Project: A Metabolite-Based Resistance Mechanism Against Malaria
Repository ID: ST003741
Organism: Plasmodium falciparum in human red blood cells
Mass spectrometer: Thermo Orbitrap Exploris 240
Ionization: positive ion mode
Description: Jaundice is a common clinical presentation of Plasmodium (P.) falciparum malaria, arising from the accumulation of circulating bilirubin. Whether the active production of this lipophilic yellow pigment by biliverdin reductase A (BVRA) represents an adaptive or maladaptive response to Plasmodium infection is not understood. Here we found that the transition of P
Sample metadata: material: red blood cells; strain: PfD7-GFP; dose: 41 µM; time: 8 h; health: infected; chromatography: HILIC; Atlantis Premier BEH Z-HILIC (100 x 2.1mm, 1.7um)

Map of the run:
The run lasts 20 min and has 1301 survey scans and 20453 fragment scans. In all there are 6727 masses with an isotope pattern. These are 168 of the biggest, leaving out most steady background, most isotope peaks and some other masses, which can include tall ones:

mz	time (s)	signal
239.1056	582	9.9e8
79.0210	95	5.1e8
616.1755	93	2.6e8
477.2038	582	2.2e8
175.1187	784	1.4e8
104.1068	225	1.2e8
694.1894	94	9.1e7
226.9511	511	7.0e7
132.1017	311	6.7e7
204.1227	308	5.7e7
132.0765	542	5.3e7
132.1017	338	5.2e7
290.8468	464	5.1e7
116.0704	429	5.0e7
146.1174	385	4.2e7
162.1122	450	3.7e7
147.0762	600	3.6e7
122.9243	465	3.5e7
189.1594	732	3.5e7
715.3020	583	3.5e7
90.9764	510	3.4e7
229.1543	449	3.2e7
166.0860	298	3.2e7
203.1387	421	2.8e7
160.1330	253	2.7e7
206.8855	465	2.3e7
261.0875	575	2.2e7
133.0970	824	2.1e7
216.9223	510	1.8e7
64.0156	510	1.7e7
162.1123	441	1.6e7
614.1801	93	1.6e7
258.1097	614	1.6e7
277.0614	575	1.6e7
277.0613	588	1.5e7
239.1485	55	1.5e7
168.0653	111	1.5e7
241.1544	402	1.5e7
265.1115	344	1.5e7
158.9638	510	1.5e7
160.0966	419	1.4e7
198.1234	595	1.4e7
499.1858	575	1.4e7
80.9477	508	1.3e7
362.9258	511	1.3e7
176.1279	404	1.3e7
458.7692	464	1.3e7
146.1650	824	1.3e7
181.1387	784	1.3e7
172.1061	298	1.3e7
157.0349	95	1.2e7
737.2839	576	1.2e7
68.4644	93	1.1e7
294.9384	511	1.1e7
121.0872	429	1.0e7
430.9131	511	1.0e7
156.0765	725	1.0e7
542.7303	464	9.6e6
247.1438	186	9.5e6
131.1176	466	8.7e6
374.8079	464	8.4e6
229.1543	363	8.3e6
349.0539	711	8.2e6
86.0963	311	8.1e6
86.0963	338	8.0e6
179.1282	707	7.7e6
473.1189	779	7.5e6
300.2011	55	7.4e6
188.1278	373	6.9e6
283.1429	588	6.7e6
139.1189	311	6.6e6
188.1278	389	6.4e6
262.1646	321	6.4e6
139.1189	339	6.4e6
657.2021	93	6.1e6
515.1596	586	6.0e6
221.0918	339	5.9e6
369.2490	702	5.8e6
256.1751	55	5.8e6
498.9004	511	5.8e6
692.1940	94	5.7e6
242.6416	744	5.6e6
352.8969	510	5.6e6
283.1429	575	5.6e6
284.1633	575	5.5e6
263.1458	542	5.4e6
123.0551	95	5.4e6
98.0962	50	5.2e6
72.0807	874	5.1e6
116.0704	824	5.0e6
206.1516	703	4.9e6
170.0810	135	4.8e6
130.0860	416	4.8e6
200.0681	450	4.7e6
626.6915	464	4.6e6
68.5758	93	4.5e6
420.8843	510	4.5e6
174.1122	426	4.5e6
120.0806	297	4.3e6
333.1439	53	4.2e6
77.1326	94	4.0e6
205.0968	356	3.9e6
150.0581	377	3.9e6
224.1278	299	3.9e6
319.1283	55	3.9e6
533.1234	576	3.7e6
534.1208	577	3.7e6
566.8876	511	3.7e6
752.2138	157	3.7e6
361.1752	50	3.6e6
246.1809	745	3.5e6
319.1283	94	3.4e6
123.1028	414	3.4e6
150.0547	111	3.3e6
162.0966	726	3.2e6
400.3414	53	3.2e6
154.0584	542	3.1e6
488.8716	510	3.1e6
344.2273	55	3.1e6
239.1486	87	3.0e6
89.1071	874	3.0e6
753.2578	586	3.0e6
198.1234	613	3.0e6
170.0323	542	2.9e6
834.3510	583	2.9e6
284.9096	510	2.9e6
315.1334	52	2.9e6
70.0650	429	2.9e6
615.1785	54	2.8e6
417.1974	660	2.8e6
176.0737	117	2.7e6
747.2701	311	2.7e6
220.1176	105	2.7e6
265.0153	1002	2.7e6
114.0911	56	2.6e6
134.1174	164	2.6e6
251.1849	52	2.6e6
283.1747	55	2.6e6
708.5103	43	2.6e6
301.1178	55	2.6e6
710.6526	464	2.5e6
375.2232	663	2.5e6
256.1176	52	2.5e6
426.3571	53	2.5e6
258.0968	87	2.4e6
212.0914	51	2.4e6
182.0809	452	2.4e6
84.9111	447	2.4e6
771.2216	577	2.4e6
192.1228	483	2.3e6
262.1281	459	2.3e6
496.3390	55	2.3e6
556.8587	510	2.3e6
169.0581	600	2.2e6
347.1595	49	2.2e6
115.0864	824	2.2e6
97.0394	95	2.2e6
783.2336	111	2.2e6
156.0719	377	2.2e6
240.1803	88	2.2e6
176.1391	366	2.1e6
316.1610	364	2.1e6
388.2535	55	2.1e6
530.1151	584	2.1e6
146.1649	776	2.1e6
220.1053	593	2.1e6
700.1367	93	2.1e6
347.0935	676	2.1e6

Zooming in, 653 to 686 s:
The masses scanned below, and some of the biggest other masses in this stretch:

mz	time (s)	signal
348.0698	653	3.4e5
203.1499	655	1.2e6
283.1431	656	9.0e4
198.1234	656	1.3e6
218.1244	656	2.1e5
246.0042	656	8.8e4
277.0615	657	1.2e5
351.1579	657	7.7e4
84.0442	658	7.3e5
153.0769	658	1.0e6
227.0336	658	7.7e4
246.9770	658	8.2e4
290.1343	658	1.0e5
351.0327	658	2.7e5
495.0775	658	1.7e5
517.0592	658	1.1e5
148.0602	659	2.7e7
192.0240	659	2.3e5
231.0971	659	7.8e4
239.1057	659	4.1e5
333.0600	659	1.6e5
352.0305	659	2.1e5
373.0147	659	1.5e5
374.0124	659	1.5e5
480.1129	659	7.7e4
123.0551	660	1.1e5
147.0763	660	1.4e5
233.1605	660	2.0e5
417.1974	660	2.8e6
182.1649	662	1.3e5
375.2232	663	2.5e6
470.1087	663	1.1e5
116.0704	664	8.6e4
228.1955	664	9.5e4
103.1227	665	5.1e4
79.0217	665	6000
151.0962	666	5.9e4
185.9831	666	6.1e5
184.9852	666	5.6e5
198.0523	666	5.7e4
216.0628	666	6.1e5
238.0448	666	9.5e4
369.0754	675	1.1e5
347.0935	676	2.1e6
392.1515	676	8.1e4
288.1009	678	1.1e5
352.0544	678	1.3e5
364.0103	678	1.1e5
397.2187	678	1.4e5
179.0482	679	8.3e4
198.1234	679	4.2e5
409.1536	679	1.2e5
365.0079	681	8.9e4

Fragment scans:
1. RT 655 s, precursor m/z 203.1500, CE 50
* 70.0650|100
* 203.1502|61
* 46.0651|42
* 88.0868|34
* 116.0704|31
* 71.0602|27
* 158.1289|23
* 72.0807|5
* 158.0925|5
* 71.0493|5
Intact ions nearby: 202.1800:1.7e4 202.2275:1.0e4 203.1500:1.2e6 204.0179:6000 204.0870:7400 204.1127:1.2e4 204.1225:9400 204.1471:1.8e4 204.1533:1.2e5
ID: C8H19N4O2+; most likely C8H18N4O2 as [M+H]+. No structure assigned. Likely class: Carboxylic acids and derivatives.
Peak assignments: m/z 46.0651 C2H8N+; m/z 70.0650 C4H8N+; m/z 71.0493 C4H7O+; m/z 71.0602 C3H7N2+; m/z 72.0807 C4H10N+; m/z 88.0868 C3H10N3+; m/z 116.0704 C5H10NO2+; m/z 158.0925 C6H12N3O2+; m/z 158.1289 C7H16N3O+; m/z 203.1502 precursor

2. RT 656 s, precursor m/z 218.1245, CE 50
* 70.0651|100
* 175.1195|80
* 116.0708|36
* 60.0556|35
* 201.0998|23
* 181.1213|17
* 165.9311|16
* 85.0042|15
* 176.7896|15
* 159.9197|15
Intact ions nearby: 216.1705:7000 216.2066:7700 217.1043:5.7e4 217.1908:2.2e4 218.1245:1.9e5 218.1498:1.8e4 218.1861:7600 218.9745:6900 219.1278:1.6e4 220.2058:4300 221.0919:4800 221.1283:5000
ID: C7H16N5O3+; most likely C7H15N5O3 as [M+H]+. No structure assigned. Likely class: Carboxylic acids and derivatives.
Candidates for C7H15N5O3 [M+H]+, with the chance of each: carbamoyl 2-amino-5-(diaminomethylideneamino)pentanoate, NC(=O)OC(=O)C(N)CCCN=C(N)N, p=0.13; NC(=O)NC(CCCN=C(N)N)C(=O)O, p=0.09; none of these, p=0.78
Peak assignments: m/z 70.0651 C4H8N+; m/z 116.0708 C5H10NO2+; m/z 175.1195 C6H15N4O2+

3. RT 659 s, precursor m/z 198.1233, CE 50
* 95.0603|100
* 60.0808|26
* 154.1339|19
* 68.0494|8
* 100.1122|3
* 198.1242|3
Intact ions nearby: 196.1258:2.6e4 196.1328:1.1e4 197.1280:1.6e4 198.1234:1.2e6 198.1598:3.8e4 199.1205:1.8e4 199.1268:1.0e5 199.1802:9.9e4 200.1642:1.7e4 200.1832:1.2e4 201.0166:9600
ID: Ion formula C9H16N3O2+; adduct and structure open. Likely class: Carboxylic acids and derivatives.
Peak assignments: m/z 60.0808 C3H10N+; m/z 68.0494 C4H6N+; m/z 95.0603 C5H7N2+; m/z 154.1339 C8H16N3+; m/z 198.1242 precursor

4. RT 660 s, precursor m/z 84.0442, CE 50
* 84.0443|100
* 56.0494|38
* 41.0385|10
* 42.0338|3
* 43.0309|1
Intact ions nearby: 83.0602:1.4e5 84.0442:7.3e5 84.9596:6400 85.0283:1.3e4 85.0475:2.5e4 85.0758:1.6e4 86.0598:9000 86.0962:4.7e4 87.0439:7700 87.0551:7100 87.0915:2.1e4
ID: Ion formula C4H6NO+; adduct and structure open. Possibly formed in the source.
Peak assignments: m/z 41.0385 C3H5+; m/z 42.0338 C2H4N+; m/z 56.0494 C3H6N+; m/z 84.0443 precursor

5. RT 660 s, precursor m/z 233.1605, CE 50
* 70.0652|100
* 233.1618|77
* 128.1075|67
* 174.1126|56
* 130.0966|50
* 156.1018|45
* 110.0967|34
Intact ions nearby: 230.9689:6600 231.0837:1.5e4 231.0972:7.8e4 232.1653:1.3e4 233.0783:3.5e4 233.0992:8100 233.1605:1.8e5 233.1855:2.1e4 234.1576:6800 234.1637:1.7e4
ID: C9H21N4O3+; most likely C9H20N4O3 as [M+H]+. No structure assigned. Likely class: Carboxylic acids and derivatives.
Candidates for C9H20N4O3 [M+H]+, with the chance of each: CC(O)CNC(CCCN=C(N)N)C(=O)O (in silico), p=0.16; none of these, p=0.84
Peak assignments: m/z 70.0652 C4H8N+; m/z 110.0967 C7H12N+; m/z 128.1075 C7H14NO+; m/z 130.0966 C5H12N3O+; m/z 156.1018 C8H14NO2+; m/z 174.1126 C8H16NO3+; m/z 233.1618 precursor

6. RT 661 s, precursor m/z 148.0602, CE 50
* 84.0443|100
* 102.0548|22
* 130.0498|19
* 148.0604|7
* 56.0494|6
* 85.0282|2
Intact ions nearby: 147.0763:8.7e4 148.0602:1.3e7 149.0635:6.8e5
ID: [M+H]+, C5H9NO4, NC(CCC(=O)O)C(=O)O, glutamic acid [level 2].
Peak assignments: m/z 56.0494 C3H6N+; m/z 84.0443 C4H6NO+; m/z 85.0282 C4H5O2+; m/z 102.0548 C4H8NO2+; m/z 130.0498 C5H8NO3+; m/z 148.0604 precursor

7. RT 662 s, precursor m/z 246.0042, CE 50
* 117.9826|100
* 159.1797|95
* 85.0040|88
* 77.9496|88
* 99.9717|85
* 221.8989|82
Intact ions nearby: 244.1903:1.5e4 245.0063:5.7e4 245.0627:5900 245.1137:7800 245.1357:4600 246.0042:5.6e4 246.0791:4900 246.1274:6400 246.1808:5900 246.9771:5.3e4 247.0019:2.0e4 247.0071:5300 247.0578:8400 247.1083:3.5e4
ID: Reads as inorganic or metal-containing ion.

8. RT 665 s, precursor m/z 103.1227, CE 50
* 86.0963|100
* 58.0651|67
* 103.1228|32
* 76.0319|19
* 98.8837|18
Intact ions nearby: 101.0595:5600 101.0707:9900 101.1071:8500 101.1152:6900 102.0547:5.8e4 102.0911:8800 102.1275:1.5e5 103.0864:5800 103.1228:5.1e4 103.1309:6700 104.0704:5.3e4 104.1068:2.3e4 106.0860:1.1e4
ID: C5H15N2+; most likely C5H14N2 as [M+H]+. No structure assigned. Likely class: Organonitrogen compounds.
Candidates for C5H14N2 [M+H]+, with the chance of each: Dimethylaminopropylamine, CN(C)CCCN, p=0.35; Cadaverine, NCCCCCN, p=0.04; none of these, p=0.61
Peak assignments: m/z 58.0651 C3H8N+; m/z 86.0963 C5H12N+; m/z 103.1228 precursor

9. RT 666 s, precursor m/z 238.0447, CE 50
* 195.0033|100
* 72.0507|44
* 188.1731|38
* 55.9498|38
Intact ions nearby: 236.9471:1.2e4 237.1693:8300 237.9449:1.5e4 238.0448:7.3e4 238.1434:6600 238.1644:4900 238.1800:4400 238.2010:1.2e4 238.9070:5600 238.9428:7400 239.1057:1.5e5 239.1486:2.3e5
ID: [M+Na]+ of C5H14NO6P; best candidate, uncertain: glycerol-3-phosphoethanolamine, NCCOP(=O)(O)OCC(O)CO. Some main peaks are unassigned, so the spectrum may be mixed.

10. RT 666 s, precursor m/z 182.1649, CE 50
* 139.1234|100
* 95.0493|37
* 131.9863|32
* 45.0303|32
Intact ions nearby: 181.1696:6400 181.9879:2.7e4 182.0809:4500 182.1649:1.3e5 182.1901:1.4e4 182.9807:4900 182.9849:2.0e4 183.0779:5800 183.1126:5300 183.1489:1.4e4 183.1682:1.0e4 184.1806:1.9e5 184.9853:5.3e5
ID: Tentative composition C10H20N3+. Some main peaks are unassigned, so the spectrum may be mixed.

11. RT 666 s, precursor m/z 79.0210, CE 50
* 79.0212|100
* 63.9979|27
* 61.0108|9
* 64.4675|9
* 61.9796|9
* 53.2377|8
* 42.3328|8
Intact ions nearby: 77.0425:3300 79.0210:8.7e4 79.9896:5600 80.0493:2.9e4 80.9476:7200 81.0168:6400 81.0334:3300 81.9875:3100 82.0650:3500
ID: C2H7OS+; most likely C2H6OS as [M+H]+. No structure assigned.
Candidates for C2H6OS [M+H]+, with the chance of each: Dimethyl sulfoxide, C[S+](C)[O-], p=0.10; 2-Mercaptoethanol, OCCS, p=0.03; none of these, p=0.87
Peak assignments: m/z 61.0108 C2H5S+; m/z 79.0212 precursor

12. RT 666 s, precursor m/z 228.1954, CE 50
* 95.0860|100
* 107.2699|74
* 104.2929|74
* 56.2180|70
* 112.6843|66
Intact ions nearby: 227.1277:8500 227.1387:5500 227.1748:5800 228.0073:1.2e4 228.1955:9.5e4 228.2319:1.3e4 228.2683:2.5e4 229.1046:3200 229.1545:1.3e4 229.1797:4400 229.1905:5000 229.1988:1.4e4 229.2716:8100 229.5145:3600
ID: Ion formula C13H26NO2+; adduct and structure open. This scan alone may not settle the call. Some main peaks are unassigned, so the spectrum may be mixed.

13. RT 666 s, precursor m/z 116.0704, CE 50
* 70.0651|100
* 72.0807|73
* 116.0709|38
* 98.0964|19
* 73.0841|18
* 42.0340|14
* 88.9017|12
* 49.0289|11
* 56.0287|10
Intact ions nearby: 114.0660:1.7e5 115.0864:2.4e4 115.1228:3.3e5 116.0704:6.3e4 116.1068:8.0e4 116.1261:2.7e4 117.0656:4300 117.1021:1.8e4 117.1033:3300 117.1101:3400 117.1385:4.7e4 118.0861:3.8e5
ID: [M+H]+ of C5H9NO2; probably Proline, O=C(O)C1CCCN1 or a near isomer. Likely class: Carboxylic acids and derivatives. The spectrum may be mixed.
Candidates for C5H9NO2 [M+H]+, with the chance of each: Proline, O=C(O)C1CCCN1, p=0.45; none of these, p=0.55
Peak assignments: m/z 42.0340 C2H4N+; m/z 49.0289 CH5O2+; m/z 70.0651 C4H8N+; m/z 72.0807 C4H10N+; m/z 116.0709 precursor

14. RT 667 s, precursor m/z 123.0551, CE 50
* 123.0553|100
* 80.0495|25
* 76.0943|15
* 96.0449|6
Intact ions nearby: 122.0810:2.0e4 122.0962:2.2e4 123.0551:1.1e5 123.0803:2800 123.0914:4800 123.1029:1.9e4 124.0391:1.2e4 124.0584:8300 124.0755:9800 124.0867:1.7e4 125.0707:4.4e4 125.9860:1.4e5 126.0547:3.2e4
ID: C6H7N2O+; most likely C6H6N2O as [M+H]+. No structure assigned.
Candidates for C6H6N2O [M+H]+, with the chance of each: Nicotinamide, NC(=O)c1cccnc1, p=0.49; Isonicotinamide, NC(=O)c1ccncc1, p=0.13; CC1=NNC(=O)C12C=C2 (in silico), p=0.04; none of these, p=0.34
Peak assignments: m/z 80.0495 C5H6N+; m/z 96.0449 C5H6NO+; m/z 123.0553 precursor

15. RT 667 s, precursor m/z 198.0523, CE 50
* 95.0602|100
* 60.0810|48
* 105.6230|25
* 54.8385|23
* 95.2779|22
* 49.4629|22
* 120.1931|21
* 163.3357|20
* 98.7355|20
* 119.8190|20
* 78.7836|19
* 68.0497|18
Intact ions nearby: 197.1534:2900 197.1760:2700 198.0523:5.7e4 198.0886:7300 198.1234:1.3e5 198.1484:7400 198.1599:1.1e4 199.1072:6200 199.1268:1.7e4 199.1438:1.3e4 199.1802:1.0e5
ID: Tentative composition C5H13NO5P+. Another ion of the same compound would help confirm this. Some main peaks are unassigned, so the spectrum may be mixed. The spectrum may be mixed.

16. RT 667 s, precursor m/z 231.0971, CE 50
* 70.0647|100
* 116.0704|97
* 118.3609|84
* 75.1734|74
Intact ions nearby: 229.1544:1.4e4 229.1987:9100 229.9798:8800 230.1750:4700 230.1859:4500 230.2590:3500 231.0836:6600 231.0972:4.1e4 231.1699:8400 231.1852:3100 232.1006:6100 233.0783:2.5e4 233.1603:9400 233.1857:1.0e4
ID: Ion formula C9H15N2O5+; adduct and structure open. Likely class: Carboxylic acids and derivatives.
Candidates for C9H14N2O5 [M+H]+, with the chance of each: Aspartyl-proline, NC(CC(=O)O)C(=O)N1CCCC1C(=O)O, p=0.13; none of these, p=0.87
Peak assignments: m/z 70.0647 C4H8N+; m/z 116.0704 C5H10NO2+

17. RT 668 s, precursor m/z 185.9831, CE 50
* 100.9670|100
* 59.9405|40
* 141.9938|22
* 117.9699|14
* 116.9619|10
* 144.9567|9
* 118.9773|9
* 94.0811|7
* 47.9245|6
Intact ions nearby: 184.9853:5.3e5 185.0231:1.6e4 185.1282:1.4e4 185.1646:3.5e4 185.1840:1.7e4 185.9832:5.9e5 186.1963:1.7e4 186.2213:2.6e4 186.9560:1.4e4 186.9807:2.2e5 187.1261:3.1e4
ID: Reads as inorganic or metal-containing ion.

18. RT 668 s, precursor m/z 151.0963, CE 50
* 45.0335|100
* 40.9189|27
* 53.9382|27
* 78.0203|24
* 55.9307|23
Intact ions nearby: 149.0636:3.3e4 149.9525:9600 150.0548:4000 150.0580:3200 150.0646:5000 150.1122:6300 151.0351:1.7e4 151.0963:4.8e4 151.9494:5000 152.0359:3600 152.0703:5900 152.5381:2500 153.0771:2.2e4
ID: C6H15O4+; most likely C6H14O4 as [M+H]+. No structure assigned. Some main peaks are unassigned, so the spectrum may be mixed.

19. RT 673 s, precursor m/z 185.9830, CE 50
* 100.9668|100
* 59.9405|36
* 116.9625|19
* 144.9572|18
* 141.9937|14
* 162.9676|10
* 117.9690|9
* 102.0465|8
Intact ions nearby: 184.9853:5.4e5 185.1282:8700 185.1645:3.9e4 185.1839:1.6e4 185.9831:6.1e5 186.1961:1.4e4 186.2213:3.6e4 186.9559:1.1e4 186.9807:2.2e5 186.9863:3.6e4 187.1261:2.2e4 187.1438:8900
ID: Reads as inorganic or metal-containing ion.

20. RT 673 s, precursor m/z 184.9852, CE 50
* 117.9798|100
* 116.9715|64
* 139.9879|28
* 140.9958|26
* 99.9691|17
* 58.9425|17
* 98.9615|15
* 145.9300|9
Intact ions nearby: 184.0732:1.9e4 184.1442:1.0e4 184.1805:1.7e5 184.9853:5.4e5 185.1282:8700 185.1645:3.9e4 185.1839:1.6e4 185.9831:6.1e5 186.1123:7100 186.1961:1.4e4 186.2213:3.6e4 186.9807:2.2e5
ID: Reads as inorganic or metal-containing ion.

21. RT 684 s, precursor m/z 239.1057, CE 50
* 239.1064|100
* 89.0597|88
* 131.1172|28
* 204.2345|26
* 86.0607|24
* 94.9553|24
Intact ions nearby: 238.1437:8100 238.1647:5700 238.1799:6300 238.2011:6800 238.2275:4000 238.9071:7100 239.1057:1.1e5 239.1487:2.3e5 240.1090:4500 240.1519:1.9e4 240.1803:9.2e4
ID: C8H19N2O4S+; most likely C8H18N2O4S as [M+H]+. No structure assigned. The spectrum may be mixed.
Candidates for C8H18N2O4S [M+H]+, with the chance of each: 4-(2-Hydroxyethyl)-1-piperazineethanesulfonic acid, O=S(=O)(O)CCN1CCN(CCO)CC1, p=0.34; none of these, p=0.66
Peak assignments: m/z 86.0607 C4H8NO+; m/z 89.0597 C4H9O2+; m/z 131.1172 C6H15N2O+; m/z 239.1064 precursor

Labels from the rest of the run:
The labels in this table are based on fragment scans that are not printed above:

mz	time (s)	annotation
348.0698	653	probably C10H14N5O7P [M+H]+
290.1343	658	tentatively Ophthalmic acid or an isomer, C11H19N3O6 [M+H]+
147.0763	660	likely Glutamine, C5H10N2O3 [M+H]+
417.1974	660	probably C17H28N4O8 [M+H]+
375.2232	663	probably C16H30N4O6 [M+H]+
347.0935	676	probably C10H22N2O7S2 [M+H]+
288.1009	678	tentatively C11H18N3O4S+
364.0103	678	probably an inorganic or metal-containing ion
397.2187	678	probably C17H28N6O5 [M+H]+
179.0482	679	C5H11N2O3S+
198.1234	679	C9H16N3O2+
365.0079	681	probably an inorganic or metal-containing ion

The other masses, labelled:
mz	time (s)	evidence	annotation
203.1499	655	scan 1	probably C8H18N4O2 [M+H]+
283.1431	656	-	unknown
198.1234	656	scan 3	C9H16N3O2+
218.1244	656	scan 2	probably C7H15N5O3 [M+H]+
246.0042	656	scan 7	probably an inorganic or metal-containing ion
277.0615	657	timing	probably [M+K]+ of the molecule that gives 239.1057 (C8H18N2O4S)
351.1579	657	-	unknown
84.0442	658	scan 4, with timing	C4H6NO+, probably an in-source fragment of the molecule that gives 148.0602 (putatively glutamic acid)
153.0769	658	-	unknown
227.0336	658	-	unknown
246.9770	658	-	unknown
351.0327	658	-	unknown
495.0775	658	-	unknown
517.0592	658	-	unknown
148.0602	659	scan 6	putatively glutamic acid, C5H9NO4 [M+H]+
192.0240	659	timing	probably [M+2Na-H]+ of the molecule that gives 148.0602 (putatively glutamic acid)
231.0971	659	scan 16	C9H15N2O5+
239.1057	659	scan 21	probably C8H18N2O4S [M+H]+ (the spectrum may be mixed)
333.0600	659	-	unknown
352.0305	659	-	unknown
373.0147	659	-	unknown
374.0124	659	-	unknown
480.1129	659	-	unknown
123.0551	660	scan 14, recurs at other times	probably C6H6N2O [M+H]+ (perhaps background, or a peak's tail)
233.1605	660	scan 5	probably C9H20N4O3 [M+H]+
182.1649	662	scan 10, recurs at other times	tentatively C10H20N3+ (the spectrum may be mixed) (perhaps background, or a peak's tail)
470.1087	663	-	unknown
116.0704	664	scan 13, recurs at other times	likely Proline or an isomer, C5H9NO2 [M+H]+ (the spectrum may be mixed) (perhaps background, or a peak's tail)
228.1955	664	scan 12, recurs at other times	probably C13H26NO2+ (the spectrum may be mixed) (perhaps background, or a peak's tail)
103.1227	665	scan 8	probably C5H14N2 [M+H]+
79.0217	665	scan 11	probably C2H6OS [M+H]+
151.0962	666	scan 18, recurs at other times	probably C6H14O4 [M+H]+ (the spectrum may be mixed) (perhaps background, or a peak's tail)
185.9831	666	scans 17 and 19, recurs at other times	probably an inorganic or metal-containing ion (perhaps background, or a peak's tail)
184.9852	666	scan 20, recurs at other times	probably an inorganic or metal-containing ion (perhaps background, or a peak's tail)
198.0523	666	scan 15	tentatively C5H13NO5P+ (the spectrum may be mixed)
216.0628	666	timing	probably [M+H]+ of the molecule that gives 238.0448 (tentatively glycerol-3-phosphoethanolamine)
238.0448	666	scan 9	tentatively glycerol-3-phosphoethanolamine, C5H14NO6P [M+Na]+ (the spectrum may be mixed)
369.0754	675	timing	probably [M+Na]+ of the molecule that gives 347.0935 (C10H22N2O7S2)
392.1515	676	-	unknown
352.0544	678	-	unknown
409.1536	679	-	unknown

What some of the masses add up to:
- At 659 s, 3 masses probably come from one molecule, putatively glutamic acid (C5H9NO4): 148.0602 [M+H]+, 192.0240 [M+2Na-H]+ and 84.0442 fragment.
- At 659 s, 2 masses probably come from one molecule, C8H18N2O4S: 239.1057 [M+H]+ and 277.0615 [M+K]+.
- At 666 s, 2 masses probably come from one molecule, tentatively glycerol-3-phosphoethanolamine (C5H14NO6P): 238.0448 [M+Na]+ and 216.0628 [M+H]+.
- At 676 s, 2 masses probably come from one molecule, C10H22N2O7S2: 347.0935 [M+H]+ and 369.0754 [M+Na]+.